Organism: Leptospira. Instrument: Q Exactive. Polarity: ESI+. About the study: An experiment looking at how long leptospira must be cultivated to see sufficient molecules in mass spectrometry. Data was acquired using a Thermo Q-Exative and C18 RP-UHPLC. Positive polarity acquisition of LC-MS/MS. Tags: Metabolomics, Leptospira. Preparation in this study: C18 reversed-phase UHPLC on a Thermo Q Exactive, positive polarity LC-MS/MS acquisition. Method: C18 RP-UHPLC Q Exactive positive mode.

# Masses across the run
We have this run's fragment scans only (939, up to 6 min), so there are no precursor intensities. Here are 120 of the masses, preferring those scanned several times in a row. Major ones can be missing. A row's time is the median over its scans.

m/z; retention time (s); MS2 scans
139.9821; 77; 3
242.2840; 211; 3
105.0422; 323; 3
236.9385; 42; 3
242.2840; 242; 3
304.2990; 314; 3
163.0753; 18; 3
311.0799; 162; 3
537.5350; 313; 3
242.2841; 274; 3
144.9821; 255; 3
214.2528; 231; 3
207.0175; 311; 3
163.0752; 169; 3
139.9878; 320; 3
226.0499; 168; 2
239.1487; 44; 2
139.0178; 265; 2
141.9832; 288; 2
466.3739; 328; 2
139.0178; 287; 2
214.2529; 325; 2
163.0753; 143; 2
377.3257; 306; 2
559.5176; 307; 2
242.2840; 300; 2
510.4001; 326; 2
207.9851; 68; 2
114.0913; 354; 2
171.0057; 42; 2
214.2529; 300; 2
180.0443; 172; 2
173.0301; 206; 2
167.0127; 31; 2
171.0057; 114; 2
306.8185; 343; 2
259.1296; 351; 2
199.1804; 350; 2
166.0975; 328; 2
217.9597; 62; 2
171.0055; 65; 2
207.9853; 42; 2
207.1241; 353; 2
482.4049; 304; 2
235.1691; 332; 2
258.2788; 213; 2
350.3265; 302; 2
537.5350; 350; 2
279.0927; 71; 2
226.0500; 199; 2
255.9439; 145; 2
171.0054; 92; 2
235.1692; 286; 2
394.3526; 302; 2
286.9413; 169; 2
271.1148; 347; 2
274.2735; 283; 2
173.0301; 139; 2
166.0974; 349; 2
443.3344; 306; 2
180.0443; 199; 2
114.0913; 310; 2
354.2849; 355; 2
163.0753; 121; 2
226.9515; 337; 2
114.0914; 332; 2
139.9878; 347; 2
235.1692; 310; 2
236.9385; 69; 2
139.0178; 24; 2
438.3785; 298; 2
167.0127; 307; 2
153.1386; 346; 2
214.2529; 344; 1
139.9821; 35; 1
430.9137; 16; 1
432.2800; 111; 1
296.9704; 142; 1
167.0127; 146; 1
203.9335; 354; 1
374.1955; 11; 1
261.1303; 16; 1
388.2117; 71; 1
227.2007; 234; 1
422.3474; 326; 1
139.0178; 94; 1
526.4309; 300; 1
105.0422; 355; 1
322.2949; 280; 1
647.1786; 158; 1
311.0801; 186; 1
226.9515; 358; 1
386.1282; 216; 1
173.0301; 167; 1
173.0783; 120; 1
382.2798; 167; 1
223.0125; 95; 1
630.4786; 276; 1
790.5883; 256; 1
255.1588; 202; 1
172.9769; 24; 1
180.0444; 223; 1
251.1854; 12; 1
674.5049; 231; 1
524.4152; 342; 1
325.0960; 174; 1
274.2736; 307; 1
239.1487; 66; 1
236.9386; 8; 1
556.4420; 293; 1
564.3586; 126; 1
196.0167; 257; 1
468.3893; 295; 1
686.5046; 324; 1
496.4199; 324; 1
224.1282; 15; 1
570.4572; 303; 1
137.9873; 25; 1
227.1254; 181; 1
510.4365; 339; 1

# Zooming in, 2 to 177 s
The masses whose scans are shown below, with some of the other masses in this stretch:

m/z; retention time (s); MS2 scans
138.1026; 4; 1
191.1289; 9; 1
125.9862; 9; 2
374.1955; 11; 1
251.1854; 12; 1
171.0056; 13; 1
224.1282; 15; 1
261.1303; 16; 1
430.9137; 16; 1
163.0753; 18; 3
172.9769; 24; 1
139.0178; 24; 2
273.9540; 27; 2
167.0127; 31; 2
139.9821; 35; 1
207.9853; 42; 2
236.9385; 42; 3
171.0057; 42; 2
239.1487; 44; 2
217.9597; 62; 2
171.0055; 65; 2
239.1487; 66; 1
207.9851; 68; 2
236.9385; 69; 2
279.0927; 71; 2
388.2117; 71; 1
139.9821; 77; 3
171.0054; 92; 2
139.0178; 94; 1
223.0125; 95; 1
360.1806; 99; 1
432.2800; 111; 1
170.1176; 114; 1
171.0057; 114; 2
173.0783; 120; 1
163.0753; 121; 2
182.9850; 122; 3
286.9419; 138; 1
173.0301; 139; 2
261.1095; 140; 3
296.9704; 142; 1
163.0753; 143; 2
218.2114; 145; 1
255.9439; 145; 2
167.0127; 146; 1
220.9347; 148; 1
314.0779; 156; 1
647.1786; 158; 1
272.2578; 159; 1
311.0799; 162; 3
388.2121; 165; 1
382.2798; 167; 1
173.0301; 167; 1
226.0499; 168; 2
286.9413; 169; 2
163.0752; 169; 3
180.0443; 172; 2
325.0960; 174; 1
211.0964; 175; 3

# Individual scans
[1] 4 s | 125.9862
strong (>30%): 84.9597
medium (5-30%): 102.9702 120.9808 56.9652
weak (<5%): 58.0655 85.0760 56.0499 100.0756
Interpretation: Likely calcium adduct ion: CaC3H4NO2+.

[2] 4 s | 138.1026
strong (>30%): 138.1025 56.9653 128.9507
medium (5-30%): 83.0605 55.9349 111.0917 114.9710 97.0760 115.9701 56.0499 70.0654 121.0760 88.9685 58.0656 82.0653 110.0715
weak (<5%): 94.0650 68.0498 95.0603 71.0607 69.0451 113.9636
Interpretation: Ion formula C7H12N3+; adduct and structure open.

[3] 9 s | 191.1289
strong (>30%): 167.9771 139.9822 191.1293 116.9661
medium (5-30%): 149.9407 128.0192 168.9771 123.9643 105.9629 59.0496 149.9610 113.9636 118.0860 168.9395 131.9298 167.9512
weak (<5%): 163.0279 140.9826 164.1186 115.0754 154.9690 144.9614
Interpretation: Tentative composition C9H19O4+. This spectrum alone may not be enough to confirm it. Some main peaks are unassigned, so the spectrum may be mixed.

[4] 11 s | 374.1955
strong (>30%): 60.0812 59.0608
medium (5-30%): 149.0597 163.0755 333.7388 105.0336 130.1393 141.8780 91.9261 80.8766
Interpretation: No formula scored well. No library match.

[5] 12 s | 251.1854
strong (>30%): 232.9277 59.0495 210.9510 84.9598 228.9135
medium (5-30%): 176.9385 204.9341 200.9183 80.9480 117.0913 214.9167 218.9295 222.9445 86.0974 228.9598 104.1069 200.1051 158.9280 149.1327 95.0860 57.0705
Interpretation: Tentative composition C12H27O5+. This spectrum alone may not be enough to confirm it. Some main peaks are unassigned, so the spectrum may be mixed.

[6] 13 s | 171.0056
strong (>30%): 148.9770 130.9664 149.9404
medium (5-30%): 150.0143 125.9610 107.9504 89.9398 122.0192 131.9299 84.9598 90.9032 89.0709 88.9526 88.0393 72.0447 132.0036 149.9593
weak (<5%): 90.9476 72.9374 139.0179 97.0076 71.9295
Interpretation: Reads as inorganic or metal-containing ion.

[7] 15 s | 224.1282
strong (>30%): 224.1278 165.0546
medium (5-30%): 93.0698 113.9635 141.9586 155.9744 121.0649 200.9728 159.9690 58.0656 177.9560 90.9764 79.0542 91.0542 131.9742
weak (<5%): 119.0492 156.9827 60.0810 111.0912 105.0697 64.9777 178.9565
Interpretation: Ion formula C12H18NO3+; adduct and structure open.

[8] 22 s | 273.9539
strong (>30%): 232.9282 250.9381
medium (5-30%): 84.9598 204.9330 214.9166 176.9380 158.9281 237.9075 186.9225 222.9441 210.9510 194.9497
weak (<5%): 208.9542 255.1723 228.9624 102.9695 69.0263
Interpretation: Reads as inorganic or metal-containing ion.

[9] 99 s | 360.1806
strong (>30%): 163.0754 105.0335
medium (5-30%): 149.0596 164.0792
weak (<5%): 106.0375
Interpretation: Tentatively Di(propylene glycol) dibenzoate, CC(COCC(C)OC(=O)c1ccccc1)OC(=O)c1ccccc1 (C20H22O5, [M+NH4]+). Class: Benzene and substituted derivatives.
Fragment ions: 105.0335 C7H5O+; 149.0596 C9H9O2+; 163.0754 C10H11O2+ (C10H15NO3 lost)
Ranked candidates for C20H22O5 [M+NH4]+: Di(propylene glycol) dibenzoate, CC(COCC(C)OC(=O)c1ccccc1)OC(=O)c1ccccc1 63%; 2-(2-benzoyloxypropoxy)propyl benzoate, CC(COC(=O)c1ccccc1)OCC(C)OC(=O)c1ccccc1 14%; 2-(1-benzoyloxypropan-2-yloxy)propyl benzoate, CC(COC(=O)c1ccccc1)OC(C)COC(=O)c1ccccc1 6%; 3-(3-benzoyloxypropoxy)propyl benzoate, O=C(OCCCOCCCOC(=O)c1ccccc1)c1ccccc1 4%; something else 13%

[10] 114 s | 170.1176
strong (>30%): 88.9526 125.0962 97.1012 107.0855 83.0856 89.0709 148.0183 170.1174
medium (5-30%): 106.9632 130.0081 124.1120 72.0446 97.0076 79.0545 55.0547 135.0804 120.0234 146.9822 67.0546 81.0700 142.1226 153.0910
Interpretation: Ion formula C9H16NO2+; adduct and structure open.
Fragment ions: 55.0547 C4H7+ (C5H9NO2 lost); 67.0546 C5H7+ (C4H9NO2 lost); 72.0446 C3H6NO+ (C6H10O lost); 79.0545 C6H7+ (C3H9NO2 lost); 81.0700 C6H9+ (C3H7NO2 lost); 83.0856 C6H11+ (C3H5NO2 lost); 97.1012 C7H13+ (C2H3NO2 lost); 107.0855 C8H11+ (CH5NO2 lost); 124.1120 C8H14N+ (CH2O2 lost); 125.0962 C8H13O+ (CH3NO lost); 135.0804 C9H11O+ (H2O + NH3 lost); 142.1226 C8H16NO+ (CO lost); 153.0910 C9H13O2+ (NH3 lost); 170.1174 C9H16NO2+ (precursor)

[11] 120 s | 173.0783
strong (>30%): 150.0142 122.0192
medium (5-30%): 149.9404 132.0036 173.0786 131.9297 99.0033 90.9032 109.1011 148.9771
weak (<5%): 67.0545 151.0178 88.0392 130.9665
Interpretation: Tentative composition C6H14NaO4+. This spectrum alone may not be enough to confirm it. Some main peaks are unassigned, so the spectrum may be mixed.

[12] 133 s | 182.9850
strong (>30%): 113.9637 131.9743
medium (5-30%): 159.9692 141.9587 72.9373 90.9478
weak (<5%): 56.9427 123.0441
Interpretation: Reads as inorganic or metal-containing ion.

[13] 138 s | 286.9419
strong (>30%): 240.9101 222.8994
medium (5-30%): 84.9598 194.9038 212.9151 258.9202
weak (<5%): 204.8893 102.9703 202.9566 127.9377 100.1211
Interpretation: Reads as inorganic or metal-containing ion.

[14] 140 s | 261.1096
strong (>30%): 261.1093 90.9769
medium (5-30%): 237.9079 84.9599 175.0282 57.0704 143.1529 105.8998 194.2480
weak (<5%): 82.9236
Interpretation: Ion formula C13H18NaO4+; adduct and structure open. Another ion of the same compound would help confirm this.

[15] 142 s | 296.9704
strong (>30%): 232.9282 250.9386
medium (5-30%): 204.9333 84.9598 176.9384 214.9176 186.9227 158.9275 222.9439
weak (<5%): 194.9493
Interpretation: Reads as inorganic or metal-containing ion.

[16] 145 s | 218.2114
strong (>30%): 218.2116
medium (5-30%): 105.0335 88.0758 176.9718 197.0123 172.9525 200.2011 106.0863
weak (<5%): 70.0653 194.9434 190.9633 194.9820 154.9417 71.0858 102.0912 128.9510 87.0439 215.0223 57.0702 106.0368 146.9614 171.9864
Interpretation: Ion formula C12H28NO2+; adduct and structure open.

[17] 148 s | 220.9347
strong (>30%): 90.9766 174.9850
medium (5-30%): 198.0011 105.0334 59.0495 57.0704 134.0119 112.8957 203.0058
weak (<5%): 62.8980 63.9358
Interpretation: Reads as inorganic or metal-containing ion. A better scan would help confirm this.

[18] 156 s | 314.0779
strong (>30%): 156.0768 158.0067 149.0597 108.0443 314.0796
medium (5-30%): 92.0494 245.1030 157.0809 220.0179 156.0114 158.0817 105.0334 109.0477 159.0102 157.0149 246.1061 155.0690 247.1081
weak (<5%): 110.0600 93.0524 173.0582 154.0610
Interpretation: No formula scored well. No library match.

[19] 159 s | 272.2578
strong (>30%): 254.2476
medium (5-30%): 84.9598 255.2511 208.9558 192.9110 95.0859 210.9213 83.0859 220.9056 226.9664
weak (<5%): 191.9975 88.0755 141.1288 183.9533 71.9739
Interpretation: Likely formula C16H33NO2 ([M+H]+, ion C16H34NO2+).
Fragment ions: 83.0859 C6H11+ (C10H23NO2 lost); 88.0755 C4H10NO+ (C12H24O lost); 95.0859 C7H11+; 254.2476 C16H32NO+ (H2O lost)

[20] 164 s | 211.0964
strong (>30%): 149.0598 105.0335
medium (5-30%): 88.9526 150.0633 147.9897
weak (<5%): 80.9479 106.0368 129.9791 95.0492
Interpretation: Likely 2-(2-Hydroxyethoxy)ethyl benzoate, O=C(OCCOCCO)c1ccccc1 (C11H14O4, [M+H]+).
Fragment ions: 105.0335 C7H5O+ benzoyl; 149.0598 C9H9O2+ (piece *CCOC(=O)c1ccccc1)
Ranked candidates for C11H14O4 [M+H]+: 2-(2-Hydroxyethoxy)ethyl benzoate, O=C(OCCOCCO)c1ccccc1 75%; something else 25%

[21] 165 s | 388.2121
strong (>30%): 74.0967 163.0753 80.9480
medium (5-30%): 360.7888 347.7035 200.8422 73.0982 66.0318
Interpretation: Tentative composition C22H30NO5+. A better scan would help confirm this.
Fragment ions: 74.0967 C4H12N+; 163.0753 C10H11O2+

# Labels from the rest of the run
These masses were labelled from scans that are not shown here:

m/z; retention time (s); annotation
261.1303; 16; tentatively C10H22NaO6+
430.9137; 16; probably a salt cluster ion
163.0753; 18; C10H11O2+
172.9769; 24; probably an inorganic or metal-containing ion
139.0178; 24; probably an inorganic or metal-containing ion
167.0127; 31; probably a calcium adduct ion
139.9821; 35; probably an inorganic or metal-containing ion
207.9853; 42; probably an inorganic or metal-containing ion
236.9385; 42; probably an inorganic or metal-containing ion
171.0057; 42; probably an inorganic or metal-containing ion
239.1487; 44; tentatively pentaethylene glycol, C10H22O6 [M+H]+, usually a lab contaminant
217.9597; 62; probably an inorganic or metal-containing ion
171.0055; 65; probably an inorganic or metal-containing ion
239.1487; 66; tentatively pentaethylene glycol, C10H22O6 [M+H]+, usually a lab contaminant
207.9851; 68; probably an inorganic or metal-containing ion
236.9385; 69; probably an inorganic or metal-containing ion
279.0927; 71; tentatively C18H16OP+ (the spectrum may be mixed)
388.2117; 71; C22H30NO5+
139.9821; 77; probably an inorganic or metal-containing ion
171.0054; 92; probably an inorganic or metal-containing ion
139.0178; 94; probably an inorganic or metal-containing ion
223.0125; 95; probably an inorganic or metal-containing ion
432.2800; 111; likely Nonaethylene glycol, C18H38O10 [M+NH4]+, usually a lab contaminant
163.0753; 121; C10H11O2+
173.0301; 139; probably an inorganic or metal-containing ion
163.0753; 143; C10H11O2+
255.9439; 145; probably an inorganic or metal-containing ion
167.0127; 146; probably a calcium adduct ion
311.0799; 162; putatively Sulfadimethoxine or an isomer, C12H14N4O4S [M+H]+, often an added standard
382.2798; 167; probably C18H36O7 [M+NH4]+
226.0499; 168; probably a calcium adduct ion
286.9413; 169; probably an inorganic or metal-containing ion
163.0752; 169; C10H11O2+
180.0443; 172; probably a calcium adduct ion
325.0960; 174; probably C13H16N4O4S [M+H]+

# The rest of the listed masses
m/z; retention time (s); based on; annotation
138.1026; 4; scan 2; probably C7H12N3+
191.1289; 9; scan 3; tentatively C9H19O4+ (the spectrum may be mixed)
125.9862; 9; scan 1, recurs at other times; probably a calcium adduct ion (perhaps background, or a peak's tail)
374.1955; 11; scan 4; no label
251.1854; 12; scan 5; tentatively C12H27O5+ (the spectrum may be mixed)
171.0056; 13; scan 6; probably an inorganic or metal-containing ion
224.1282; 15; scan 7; probably C12H18NO3+
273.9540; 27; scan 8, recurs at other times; probably an inorganic or metal-containing ion (perhaps background, or a peak's tail)
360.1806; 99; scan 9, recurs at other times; tentatively Di(propylene glycol) dibenzoate, C20H22O5 [M+NH4]+, usually a lab contaminant (perhaps background, or a peak's tail)
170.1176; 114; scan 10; C9H16NO2+
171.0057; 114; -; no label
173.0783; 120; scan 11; tentatively C6H14NaO4+ (the spectrum may be mixed)
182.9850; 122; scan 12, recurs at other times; probably an inorganic or metal-containing ion (perhaps background, or a peak's tail)
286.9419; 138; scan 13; probably an inorganic or metal-containing ion
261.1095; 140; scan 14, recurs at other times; probably C13H18NaO4+ (perhaps background, or a peak's tail)
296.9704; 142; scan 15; probably an inorganic or metal-containing ion
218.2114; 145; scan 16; probably C12H28NO2+
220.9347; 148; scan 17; probably an inorganic or metal-containing ion
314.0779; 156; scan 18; no label
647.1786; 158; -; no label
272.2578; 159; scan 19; probably C16H33NO2 [M+H]+
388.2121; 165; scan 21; tentatively C22H30NO5+
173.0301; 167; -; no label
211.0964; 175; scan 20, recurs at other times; likely 2-(2-Hydroxyethoxy)ethyl benzoate, C11H14O4 [M+H]+, usually a lab contaminant (perhaps background, or a peak's tail)